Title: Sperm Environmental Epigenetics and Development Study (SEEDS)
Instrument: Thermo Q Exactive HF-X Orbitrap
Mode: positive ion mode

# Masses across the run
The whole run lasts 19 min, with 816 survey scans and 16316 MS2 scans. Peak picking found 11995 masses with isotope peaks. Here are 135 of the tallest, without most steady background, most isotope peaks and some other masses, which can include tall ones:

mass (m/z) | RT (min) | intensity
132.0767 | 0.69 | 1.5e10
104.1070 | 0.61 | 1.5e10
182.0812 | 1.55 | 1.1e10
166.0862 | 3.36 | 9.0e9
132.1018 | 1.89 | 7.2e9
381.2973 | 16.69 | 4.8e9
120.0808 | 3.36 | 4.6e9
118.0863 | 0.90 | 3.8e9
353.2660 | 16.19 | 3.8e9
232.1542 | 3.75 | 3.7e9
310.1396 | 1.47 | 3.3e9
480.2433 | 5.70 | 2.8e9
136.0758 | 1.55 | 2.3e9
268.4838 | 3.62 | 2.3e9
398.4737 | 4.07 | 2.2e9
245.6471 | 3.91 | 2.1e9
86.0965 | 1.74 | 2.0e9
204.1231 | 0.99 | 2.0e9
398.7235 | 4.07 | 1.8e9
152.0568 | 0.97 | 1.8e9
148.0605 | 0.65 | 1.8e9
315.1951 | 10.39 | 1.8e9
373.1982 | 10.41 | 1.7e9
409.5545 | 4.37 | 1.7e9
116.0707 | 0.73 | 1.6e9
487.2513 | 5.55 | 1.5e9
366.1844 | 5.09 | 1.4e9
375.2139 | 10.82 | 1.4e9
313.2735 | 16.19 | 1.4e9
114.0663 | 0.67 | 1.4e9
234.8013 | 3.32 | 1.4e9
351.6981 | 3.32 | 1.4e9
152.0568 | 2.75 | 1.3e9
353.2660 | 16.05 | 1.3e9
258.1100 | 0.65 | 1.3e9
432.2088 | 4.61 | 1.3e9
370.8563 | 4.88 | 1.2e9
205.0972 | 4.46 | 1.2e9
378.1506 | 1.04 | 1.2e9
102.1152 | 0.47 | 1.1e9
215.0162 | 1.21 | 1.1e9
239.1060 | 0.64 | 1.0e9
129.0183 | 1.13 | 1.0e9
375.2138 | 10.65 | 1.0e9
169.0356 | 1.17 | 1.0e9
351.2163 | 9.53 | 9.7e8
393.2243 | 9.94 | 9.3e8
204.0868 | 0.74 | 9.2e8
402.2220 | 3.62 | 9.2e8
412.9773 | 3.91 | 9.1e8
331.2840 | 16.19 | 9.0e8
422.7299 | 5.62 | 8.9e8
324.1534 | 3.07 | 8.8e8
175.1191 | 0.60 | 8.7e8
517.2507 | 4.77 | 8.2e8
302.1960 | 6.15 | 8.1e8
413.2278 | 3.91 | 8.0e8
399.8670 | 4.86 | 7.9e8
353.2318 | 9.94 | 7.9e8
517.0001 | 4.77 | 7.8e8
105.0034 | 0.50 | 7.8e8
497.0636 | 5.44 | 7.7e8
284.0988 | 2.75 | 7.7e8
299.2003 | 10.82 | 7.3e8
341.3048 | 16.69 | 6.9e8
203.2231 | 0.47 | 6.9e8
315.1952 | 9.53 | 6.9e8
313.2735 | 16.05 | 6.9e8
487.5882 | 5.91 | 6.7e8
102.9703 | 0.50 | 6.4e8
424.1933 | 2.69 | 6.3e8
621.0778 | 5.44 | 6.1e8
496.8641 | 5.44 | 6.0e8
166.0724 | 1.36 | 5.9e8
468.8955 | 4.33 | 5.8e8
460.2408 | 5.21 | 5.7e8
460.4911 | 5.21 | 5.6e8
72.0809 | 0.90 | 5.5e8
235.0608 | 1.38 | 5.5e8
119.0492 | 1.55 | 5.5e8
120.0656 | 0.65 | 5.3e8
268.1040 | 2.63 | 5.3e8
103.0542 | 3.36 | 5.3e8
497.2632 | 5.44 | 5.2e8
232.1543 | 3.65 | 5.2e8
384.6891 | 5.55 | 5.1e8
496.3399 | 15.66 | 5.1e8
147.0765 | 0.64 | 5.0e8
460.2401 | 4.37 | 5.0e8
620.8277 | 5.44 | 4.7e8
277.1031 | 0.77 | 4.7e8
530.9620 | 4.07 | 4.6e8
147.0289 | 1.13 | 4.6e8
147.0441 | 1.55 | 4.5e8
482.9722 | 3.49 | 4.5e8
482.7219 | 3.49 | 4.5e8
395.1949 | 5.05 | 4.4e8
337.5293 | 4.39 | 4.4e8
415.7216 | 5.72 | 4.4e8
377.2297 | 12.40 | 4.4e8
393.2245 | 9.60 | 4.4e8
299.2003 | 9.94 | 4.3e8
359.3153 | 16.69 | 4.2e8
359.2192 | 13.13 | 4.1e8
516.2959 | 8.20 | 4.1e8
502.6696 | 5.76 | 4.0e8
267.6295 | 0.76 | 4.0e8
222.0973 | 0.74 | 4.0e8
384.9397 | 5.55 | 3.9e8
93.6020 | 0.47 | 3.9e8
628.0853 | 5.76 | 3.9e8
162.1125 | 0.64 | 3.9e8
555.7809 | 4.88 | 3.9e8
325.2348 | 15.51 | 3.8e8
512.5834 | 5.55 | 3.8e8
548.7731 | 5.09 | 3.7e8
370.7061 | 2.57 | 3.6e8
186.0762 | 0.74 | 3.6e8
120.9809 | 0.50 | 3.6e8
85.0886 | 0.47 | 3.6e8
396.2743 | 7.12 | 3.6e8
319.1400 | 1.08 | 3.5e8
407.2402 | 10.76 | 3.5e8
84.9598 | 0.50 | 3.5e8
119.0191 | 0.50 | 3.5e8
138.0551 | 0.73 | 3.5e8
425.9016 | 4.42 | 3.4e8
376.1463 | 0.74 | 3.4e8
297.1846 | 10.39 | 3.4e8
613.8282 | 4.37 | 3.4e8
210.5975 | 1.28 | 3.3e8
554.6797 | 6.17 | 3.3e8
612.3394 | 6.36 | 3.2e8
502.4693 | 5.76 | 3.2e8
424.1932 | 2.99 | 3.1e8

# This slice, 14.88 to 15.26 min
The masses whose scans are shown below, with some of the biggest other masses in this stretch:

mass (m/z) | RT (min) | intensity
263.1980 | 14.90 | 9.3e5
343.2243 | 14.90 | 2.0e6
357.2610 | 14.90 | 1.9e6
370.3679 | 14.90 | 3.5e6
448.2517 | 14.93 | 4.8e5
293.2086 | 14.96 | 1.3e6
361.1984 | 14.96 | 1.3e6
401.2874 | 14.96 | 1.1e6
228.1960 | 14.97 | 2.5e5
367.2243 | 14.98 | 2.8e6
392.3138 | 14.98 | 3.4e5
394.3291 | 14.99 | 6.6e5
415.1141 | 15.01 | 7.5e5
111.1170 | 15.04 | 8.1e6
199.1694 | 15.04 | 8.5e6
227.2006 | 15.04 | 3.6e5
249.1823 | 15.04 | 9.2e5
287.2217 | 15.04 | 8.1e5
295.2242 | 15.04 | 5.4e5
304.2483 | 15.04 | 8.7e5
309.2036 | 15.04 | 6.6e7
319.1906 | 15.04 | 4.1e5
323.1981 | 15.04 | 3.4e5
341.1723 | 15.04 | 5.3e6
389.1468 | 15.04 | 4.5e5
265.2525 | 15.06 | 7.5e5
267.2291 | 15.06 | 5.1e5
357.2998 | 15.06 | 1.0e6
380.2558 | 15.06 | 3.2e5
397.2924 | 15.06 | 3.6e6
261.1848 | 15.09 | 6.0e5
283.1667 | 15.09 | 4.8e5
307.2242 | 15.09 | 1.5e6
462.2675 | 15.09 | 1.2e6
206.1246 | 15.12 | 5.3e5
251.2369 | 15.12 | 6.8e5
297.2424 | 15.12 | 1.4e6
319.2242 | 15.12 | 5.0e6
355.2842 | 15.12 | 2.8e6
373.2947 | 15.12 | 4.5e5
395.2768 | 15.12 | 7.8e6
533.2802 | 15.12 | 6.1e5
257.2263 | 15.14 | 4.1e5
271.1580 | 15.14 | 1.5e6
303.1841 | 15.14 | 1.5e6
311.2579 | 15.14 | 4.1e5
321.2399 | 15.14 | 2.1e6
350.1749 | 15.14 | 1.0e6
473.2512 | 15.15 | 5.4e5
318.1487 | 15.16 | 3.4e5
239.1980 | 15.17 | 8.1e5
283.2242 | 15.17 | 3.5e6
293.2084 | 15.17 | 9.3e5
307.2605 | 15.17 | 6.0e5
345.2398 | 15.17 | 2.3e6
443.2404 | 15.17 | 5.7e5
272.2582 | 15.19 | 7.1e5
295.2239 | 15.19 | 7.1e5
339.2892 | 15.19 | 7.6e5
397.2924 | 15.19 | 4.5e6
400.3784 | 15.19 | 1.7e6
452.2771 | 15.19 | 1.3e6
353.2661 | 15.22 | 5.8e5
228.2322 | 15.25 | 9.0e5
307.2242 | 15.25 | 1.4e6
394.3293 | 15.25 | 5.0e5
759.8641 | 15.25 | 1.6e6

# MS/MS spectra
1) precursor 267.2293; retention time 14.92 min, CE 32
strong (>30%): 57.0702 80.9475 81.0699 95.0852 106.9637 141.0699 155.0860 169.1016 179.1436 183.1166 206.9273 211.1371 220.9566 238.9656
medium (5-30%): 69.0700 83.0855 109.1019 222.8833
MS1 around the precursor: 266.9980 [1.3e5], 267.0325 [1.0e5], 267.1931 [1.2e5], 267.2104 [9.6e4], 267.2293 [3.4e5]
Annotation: Low-mass fragments fit 57.0702 C4H9+. No formula scored well. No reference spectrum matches. The spectrum may be mixed.

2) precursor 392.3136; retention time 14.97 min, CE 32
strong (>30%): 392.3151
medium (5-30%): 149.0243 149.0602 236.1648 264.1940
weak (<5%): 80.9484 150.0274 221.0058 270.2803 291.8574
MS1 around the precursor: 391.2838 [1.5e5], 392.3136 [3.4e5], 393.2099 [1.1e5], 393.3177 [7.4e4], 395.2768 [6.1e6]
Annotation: Ranked ion formulas (unconfirmed): C22H43NNaO3+ 0.12. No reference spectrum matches.

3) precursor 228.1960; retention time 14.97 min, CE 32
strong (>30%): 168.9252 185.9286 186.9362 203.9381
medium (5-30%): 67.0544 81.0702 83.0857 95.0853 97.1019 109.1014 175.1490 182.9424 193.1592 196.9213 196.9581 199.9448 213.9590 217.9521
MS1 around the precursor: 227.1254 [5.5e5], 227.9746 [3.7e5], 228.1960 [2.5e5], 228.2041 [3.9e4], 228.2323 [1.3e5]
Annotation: Best ion formula, uncertain: C13H26NO2+. This spectrum alone may not be enough to confirm it. Much of the strong signal is not assigned to this ion. The spectrum may be mixed.

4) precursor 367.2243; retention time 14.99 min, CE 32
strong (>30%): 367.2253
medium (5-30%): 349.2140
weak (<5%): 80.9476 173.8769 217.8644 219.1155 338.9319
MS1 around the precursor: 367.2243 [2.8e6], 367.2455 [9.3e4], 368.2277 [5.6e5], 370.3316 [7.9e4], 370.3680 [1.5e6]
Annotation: Best ion formula, uncertain: C22H32NaO3+. (p = 0.53).
Annotated peaks: m/z 349.2140 C22H30NaO2+ (H2O lost) | m/z 367.2253 precursor

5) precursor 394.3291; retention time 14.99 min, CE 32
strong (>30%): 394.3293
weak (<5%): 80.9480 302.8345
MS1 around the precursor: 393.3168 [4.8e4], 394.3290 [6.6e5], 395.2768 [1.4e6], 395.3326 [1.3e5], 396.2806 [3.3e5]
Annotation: The ion is C22H45NNaO3+. This ion alone may not settle the call.

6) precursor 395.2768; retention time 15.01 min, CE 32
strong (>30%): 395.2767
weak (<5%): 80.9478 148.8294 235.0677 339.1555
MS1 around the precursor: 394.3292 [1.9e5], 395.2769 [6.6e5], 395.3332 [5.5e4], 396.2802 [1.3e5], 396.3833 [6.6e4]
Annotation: Best ion formula, uncertain: C21H40NaO5+. This ion alone may not settle the call.

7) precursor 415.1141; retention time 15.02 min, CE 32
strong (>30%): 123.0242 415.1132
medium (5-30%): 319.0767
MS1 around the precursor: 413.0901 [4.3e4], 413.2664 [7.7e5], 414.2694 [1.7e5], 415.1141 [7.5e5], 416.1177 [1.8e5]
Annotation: C26H17F2O3+; most likely C26H16F2O3 as [M+H]+. No structure assigned. (p = 0.95). Likely class: Benzene and substituted derivatives.
Annotated peaks: m/z 123.0242 C7H4FO+ | m/z 415.1132 precursor

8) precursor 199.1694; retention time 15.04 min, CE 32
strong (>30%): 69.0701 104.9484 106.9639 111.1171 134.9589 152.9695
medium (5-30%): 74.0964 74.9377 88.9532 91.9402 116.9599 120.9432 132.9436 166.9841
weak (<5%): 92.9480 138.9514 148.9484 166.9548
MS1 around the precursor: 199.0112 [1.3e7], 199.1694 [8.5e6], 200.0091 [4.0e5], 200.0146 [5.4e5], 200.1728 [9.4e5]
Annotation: The ion is C12H23O2+. A better scan would help confirm this. Much of the strong signal is not assigned to this ion. The spectrum may be mixed.

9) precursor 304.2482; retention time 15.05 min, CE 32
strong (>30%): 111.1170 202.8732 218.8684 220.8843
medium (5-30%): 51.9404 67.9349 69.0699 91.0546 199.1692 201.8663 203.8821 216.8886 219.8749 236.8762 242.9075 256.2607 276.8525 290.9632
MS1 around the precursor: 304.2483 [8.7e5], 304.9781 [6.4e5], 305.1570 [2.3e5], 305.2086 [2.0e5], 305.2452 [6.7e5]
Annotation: Likely 2,2,4-Trimethyl-1,3-pentadienol diisobutyrate, CC(C)C(=O)OCC(C)(C)C(OC(=O)C(C)C)C(C)C (C16H30O4, [M+NH4]+). Much of the strong signal is not assigned to this ion.

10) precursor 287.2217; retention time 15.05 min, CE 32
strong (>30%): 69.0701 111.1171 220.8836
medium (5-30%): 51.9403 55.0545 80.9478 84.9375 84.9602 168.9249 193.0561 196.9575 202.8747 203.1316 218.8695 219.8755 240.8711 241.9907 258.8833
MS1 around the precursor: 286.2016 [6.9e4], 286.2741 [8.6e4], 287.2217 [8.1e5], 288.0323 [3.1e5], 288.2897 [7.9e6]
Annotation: Elutes with scan 9, and together they fit one molecule, C16H30O4, as [M+NH4]+ there and [M+H]+ here. Likely 2,2,4-Trimethyl-1,3-pentadienol diisobutyrate, CC(C)C(=O)OCC(C)(C)C(OC(=O)C(C)C)C(C)C (C16H30O4, [M+H]+).

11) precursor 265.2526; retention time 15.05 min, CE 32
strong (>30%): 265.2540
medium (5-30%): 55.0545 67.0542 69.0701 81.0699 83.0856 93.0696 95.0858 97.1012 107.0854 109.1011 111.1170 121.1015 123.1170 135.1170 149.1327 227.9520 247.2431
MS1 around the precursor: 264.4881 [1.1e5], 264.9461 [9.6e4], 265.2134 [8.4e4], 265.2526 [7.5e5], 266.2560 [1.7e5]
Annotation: The ion is C18H33O+. (p = 1.00). Likely class: Fatty Acyls.
Annotated peaks: m/z 55.0545 C4H7+ | m/z 67.0542 C5H7+ (C13H26O lost) | m/z 69.0701 C5H9+ (C13H24O lost) | m/z 81.0699 C6H9+ (C12H24O lost) | m/z 83.0856 C6H11+ (C12H22O lost) | m/z 93.0696 C7H9+ (C11H24O lost) | m/z 95.0858 C7H11+ (C11H22O lost) | m/z 97.1012 C7H13+ (C11H20O lost) | m/z 107.0854 C8H11+ (C10H22O lost) | m/z 109.1011 C8H13+ (C10H20O lost) | m/z 111.1170 C8H15+ (C10H18O lost) | m/z 121.1015 C9H13+ (C9H20O lost) | m/z 123.1170 C9H15+ (C9H18O lost) | m/z 135.1170 C10H15+ (C8H18O lost) | m/z 149.1327 C11H17+ (C7H16O lost) | m/z 247.2431 C18H31+ (H2O lost) | m/z 265.2540 precursor

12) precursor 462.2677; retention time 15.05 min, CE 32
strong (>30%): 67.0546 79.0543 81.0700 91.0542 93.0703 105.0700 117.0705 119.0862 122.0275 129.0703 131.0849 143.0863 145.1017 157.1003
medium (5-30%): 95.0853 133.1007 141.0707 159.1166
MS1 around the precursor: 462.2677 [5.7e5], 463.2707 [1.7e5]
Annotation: Low-mass fragments fit 159.1166 C12H15+, 145.1017 C11H13+, 133.1007 C10H13+, 129.0703 C10H9+, 119.0862 C9H11+, 117.0705 C9H9+, 105.0700 C8H9+, 95.0853 C7H11+, 93.0703 C7H9+, 91.0542 C7H7+, 81.0700 C6H9+, 79.0543 C6H7+, 67.0546 C5H7+. No formula scored well. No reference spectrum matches.

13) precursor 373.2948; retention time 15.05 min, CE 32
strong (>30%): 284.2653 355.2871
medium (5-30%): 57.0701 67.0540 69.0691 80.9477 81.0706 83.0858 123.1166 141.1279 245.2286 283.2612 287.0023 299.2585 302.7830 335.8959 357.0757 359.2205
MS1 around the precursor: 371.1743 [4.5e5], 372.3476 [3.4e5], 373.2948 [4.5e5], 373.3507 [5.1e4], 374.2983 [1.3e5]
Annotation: Best ion formula, uncertain: C21H41O5+.

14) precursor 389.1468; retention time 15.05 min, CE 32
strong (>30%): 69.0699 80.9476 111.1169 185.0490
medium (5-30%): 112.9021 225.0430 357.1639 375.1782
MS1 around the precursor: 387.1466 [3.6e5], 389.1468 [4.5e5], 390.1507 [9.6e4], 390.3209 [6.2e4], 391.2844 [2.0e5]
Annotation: Low-mass fragments fit 111.1169 C8H15+, 69.0699 C5H9+. No formula scored well. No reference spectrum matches.

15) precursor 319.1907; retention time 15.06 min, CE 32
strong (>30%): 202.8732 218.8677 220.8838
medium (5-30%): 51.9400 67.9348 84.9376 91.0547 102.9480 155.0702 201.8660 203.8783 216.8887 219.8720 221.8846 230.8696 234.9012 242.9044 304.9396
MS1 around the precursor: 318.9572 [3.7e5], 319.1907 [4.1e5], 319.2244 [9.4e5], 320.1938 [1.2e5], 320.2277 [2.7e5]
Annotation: Best ion formula, uncertain: C19H27O4+. The spectrum may be mixed.

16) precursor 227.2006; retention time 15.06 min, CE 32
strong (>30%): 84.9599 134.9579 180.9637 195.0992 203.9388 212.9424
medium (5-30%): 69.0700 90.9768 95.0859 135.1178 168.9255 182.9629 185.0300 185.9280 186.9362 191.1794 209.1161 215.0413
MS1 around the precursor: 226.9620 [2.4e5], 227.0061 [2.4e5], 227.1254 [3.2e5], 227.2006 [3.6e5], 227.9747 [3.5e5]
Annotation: Best ion formula, uncertain: C14H27O2+. A better scan would help confirm this. Much of the strong signal is not assigned to this ion. The spectrum may be mixed.

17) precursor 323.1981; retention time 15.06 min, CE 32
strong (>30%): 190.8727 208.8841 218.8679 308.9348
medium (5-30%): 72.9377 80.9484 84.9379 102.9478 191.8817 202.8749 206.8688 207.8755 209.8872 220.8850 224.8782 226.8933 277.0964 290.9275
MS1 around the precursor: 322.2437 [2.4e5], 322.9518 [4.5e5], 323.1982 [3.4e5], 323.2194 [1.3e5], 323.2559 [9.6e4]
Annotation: Best ion formula, uncertain: C17H32KO3+. This ion alone may not settle the call. Much of the strong signal is not assigned to this ion. The spectrum may be mixed.

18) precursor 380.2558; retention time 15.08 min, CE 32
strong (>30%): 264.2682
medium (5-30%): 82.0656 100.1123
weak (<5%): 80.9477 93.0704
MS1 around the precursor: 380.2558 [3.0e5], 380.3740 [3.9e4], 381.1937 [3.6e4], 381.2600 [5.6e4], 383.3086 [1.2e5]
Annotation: [M+H]+ of SPBP 18:1;O2, C18H38NO5P; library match, given at the level the spectrum supports. Only the carbons, unsaturation and extra oxygens of the chain are known. (sphingoid base phosphate).
Annotated peaks: m/z 82.0656 C5H8N+ | m/z 93.0704 C7H9+

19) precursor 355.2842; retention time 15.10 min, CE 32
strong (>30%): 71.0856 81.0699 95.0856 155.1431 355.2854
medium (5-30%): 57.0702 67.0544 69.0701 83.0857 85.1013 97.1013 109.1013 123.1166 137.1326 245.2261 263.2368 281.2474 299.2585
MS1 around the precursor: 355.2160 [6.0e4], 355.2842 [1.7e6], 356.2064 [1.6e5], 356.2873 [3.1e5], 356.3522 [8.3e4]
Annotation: Comes out with scan 13, and together they fit one molecule, C21H40O5, as [M+H]+ there and [M+H-H2O]+ here. That would make the ion C21H39O4+.
Annotated peaks: m/z 57.0702 C4H9+ | m/z 67.0544 C5H7+ | m/z 69.0701 C5H9+ | m/z 71.0856 C5H11+ | m/z 81.0699 C6H9+ | m/z 83.0857 C6H11+ | m/z 85.1013 C6H13+ | m/z 95.0856 C7H11+ | m/z 97.1013 C7H13+ | m/z 109.1013 C8H13+ | m/z 123.1166 C9H15+ | m/z 137.1326 C10H17+ | m/z 155.1431 C10H19O+ | m/z 245.2261 C18H29+ | m/z 263.2368 C18H31O+ (C3H8O3 lost) | m/z 281.2474 C18H33O2+ (C3H6O2 lost) | m/z 299.2585 C18H35O3+ (C3H4O lost) | m/z 355.2854 precursor

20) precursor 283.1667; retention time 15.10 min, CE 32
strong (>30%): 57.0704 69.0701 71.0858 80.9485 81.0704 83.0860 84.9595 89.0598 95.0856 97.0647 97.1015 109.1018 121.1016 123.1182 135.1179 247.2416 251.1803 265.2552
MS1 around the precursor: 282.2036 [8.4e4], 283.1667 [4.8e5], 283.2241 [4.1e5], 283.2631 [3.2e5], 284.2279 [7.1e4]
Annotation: The ion is C17H24NaO2+. This ion alone may not settle the call. (p = 0.97).
Annotated peaks: m/z 57.0704 C4H9+ | m/z 69.0701 C5H9+ | m/z 71.0858 C5H11+ | m/z 81.0704 C6H9+ | m/z 83.0860 C6H11+ | m/z 95.0856 C7H11+ (C10H13NaO2 lost) | m/z 97.0647 C6H9O+ (C11H15NaO lost) | m/z 97.1015 C7H13+ (C10H11NaO2 lost) | m/z 109.1018 C8H13+ (C9H11NaO2 lost) | m/z 121.1016 C9H13+ (C8H11NaO2 lost) | m/z 135.1179 C10H15+ (C7H9NaO2 lost)

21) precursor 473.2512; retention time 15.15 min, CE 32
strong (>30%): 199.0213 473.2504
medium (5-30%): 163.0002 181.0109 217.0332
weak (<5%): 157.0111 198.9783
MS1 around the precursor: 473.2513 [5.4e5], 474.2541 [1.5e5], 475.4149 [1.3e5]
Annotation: [M+Na]+ of C25H38O7; a weak lead is CC12C=CCC1C1CCC3CC(OC4OC(C(=O)O)C(O)C(O)C4O)CCC3(C)C1CC2 or something close to it. (p = 0.51).
Annotated peaks: m/z 163.0002 C6H4NaO4+ | m/z 181.0109 C6H6NaO5+ | m/z 199.0213 C6H8NaO6+ | m/z 473.2504 precursor

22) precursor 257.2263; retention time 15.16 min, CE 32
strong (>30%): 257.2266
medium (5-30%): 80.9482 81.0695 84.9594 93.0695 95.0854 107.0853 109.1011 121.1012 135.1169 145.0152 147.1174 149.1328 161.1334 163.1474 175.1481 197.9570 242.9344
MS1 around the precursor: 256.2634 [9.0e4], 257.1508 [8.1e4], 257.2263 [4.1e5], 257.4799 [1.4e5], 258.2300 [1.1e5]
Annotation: The ion is C19H29+. (p = 1.00).
Chance of each structure: Androstane-3,17-diol, CC12CCC3C(CCC4CC(O)CCC43C)C1CCC2O as [M+H-2H2O]+: 8% | CC12CCCC1C1CC=C3CC(O)CCC3(C)C1CC2 as [M+H-H2O]+: 8% | CC12CCCC=C1CCC1C2CCC2(C)C(O)CCC12 as [M+H-H2O]+: 8% | something else: 76%
Annotated peaks: m/z 81.0695 C6H9+ (C13H20 lost) | m/z 93.0695 C7H9+ (C12H20 lost) | m/z 95.0854 C7H11+ (C12H18 lost) | m/z 107.0853 C8H11+ (C11H18 lost) | m/z 109.1011 C8H13+ (C11H16 lost) | m/z 121.1012 C9H13+ (C10H16 lost) | m/z 135.1169 C10H15+ (C9H14 lost) | m/z 147.1174 C11H15+ (C8H14 lost) | m/z 149.1328 C11H17+ (C8H12 lost) | m/z 161.1334 C12H17+ (C7H12 lost) | m/z 163.1474 C12H19+ (C7H10 lost) | m/z 175.1481 C13H19+ (C6H10 lost) | m/z 257.2266 precursor

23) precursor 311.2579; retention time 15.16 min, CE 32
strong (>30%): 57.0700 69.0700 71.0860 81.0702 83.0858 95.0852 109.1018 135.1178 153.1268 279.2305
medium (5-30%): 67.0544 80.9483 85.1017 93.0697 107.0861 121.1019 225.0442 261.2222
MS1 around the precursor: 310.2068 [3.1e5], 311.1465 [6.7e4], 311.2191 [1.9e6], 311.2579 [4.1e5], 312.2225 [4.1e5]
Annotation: The ion is C19H35O3+. May be an in-source fragment. (p = 1.00) The spectrum may be mixed.
Annotated peaks: m/z 57.0700 C4H9+ | m/z 67.0544 C5H7+ | m/z 69.0700 C5H9+ | m/z 71.0860 C5H11+ | m/z 81.0702 C6H9+ | m/z 83.0858 C6H11+ | m/z 85.1017 C6H13+ | m/z 93.0697 C7H9+ | m/z 95.0852 C7H11+ | m/z 107.0861 C8H11+ | m/z 109.1018 C8H13+ | m/z 121.1019 C9H13+ (C10H22O3 lost) | m/z 135.1178 C10H15+ (C9H20O3 lost) | m/z 153.1268 C10H17O+ (C9H18O2 lost) | m/z 261.2222 C18H29O+

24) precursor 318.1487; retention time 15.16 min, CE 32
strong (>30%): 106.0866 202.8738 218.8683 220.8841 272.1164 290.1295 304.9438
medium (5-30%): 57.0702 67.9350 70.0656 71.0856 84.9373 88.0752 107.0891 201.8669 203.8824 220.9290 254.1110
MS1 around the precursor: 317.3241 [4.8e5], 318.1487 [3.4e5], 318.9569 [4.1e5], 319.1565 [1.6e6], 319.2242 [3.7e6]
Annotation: Low-mass fragments fit 106.0866 C4H12NO2+, 88.0752 C4H10NO+, 71.0856 C5H11+, 70.0656 C4H8N+, 57.0702 C4H9+. No formula scored well. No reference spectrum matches. The spectrum may be mixed.

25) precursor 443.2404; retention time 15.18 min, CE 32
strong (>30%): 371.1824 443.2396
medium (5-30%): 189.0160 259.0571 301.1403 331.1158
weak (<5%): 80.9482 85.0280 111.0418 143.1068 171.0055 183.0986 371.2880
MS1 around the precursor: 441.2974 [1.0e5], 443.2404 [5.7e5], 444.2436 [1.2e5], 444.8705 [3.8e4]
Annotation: C24H36NaO6+; most likely C24H36O6 as [M+Na]+. No structure assigned. (p = 0.93). Likely class: Benzene and substituted derivatives.
Annotated peaks: m/z 85.0280 C4H5O2+ | m/z 111.0418 C4H8NaO2+ | m/z 143.1068 C8H15O2+ | m/z 189.0160 C8H6NaO4+ | m/z 259.0571 C12H12NaO5+ (C12H24O lost) | m/z 301.1403 C16H22NaO4+ (C8H14O2 lost) | m/z 331.1158 C16H20NaO6+ (C8H16 lost) | m/z 371.1824 C20H28NaO5+ (C4H8O lost) | m/z 443.2396 precursor

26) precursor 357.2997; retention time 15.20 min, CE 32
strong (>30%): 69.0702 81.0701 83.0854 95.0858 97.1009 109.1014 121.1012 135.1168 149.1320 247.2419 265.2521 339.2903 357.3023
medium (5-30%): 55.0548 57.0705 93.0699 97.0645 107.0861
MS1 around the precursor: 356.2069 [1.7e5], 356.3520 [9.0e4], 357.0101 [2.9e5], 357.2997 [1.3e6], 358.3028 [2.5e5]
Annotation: MG 18:1, C21H40O4, [M+H]+ (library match). Belongs to monoacylglycerol.
Annotated peaks: m/z 55.0548 C4H7+ | m/z 57.0705 C4H9+ | m/z 69.0702 C5H9+ | m/z 81.0701 C6H9+ | m/z 83.0854 C6H11+ | m/z 93.0699 C7H9+ | m/z 95.0858 C7H11+ | m/z 97.0645 C6H9O+ | m/z 97.1009 C7H13+ | m/z 107.0861 C8H11+ | m/z 109.1014 C8H13+ | m/z 121.1012 C9H13+ | m/z 135.1168 C10H15+ | m/z 149.1320 C11H17+ | m/z 247.2419 C18H31+ | m/z 265.2521 C18H33O+ (C3H8O3 lost) | m/z 339.2903 C21H39O3+ (H2O lost) | m/z 357.3023 precursor

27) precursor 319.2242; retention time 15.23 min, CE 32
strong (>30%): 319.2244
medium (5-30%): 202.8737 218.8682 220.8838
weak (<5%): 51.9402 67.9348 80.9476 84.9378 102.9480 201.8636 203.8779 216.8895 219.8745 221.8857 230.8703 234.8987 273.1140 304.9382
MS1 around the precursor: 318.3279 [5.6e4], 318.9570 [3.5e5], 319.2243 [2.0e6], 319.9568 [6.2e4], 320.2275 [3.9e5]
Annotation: Best ion formula, uncertain: C18H32NaO3+. This ion alone may not settle the call.

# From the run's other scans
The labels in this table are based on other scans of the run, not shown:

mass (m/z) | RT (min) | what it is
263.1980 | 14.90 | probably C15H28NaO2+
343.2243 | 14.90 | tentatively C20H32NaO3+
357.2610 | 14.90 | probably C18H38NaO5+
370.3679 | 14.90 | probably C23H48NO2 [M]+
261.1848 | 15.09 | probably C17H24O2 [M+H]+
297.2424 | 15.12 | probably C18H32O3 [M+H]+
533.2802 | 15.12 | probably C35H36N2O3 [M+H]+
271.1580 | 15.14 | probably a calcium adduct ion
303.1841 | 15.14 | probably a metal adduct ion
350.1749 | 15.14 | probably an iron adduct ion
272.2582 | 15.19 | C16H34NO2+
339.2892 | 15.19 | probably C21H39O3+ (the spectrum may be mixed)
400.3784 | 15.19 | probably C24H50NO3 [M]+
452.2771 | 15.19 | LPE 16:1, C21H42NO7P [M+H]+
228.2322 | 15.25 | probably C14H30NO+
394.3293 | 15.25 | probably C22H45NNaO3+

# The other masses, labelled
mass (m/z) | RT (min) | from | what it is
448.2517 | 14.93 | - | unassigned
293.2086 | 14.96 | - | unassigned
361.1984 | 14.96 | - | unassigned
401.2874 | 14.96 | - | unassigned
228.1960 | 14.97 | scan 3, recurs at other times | tentatively C13H26NO2+ (the spectrum may be mixed) (perhaps background, or a peak's tail)
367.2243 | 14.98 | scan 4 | tentatively C22H32NaO3+
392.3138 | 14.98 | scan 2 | unassigned
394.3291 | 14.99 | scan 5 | probably C22H45NNaO3+
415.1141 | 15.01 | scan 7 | probably C26H16F2O3 [M+H]+
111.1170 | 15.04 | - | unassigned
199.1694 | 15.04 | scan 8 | probably C12H23O2+ (the spectrum may be mixed)
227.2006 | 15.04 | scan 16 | tentatively C14H27O2+ (the spectrum may be mixed)
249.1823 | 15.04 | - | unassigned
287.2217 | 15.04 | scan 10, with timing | probably [M+H]+ of the molecule that gives 304.2483 (C16H30O4), usually a lab contaminant
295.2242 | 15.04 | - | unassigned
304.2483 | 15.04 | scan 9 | likely 2,2,4-Trimethyl-1,3-pentadienol diisobutyrate, C16H30O4 [M+NH4]+ (the spectrum may be mixed), usually a lab contaminant
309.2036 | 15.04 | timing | probably [M+Na]+ of the molecule that gives 304.2483 (C16H30O4), usually a lab contaminant
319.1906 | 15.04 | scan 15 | tentatively C19H27O4+ (the spectrum may be mixed)
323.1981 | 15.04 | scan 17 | tentatively C17H32KO3+ (the spectrum may be mixed)
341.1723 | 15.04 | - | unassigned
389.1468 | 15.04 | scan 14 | unassigned
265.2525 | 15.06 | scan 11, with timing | C18H33O+, probably an in-source fragment of the molecule that gives 357.2998 (putatively MG 18:1)
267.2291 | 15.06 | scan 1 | unassigned
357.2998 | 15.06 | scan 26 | putatively MG 18:1, C21H40O4 [M+H]+
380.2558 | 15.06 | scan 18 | putatively SPBP 18:1;O2, C18H38NO5P [M+H]+
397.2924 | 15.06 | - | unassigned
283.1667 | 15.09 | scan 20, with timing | probably [M+Na]+ of the molecule that gives 261.1848 (C17H24O2)
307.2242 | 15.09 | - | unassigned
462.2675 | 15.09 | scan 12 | unassigned
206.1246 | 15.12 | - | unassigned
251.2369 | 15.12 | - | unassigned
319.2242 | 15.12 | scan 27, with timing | probably [M+Na]+ of the molecule that gives 297.2424 (C18H32O3)
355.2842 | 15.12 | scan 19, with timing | probably [M+H-H2O]+ of the molecule that gives 373.2947 (tentatively C21H40O5)
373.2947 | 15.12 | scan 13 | tentatively C21H41O5+, which with 395.2768 and 355.2842 fits [M+H]+ of C21H40O5
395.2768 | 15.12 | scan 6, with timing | probably [M+Na]+ of the molecule that gives 373.2947 (tentatively C21H40O5)
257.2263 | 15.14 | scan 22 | C19H29+
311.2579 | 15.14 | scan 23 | C19H35O3+ (the spectrum may be mixed)
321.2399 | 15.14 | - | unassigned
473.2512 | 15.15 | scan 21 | tentatively CC12C=CCC1C1CCC3CC(OC4OC(C(=O)O)C(O)C(O)C4O)CCC3(C)C1CC2 or an isomer, C25H38O7 [M+Na]+
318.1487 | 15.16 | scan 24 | unassigned
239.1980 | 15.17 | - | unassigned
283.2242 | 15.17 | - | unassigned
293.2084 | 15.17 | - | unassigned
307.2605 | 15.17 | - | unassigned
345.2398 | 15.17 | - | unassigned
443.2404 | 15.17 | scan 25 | probably C24H36O6 [M+Na]+
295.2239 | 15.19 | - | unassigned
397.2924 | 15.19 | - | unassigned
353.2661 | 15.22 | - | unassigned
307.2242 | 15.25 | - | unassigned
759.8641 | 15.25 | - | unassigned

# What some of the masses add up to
- At 15.04 min, 3 masses probably come from one molecule, likely 2,2,4-Trimethyl-1,3-pentadienol diisobutyrate (C16H30O4), usually a lab contaminant: 304.2483 [M+NH4]+, 287.2217 [M+H]+ and 309.2036 [M+Na]+.
- At 15.06 min, 2 masses probably come from one molecule, putatively MG 18:1 (C21H40O4): 357.2998 [M+H]+ and 265.2525 fragment.
- At 15.09 min, 2 masses probably come from one molecule, C17H24O2: 261.1848 [M+H]+ and 283.1667 [M+Na]+.
- At 15.12 min, 2 masses probably come from one molecule, C18H32O3: 297.2424 [M+H]+ and 319.2242 [M+Na]+.
- At 15.12 min, 3 masses probably come from one molecule, C21H40O5: 373.2947 [M+H]+, 395.2768 [M+Na]+ and 355.2842 [M+H-H2O]+.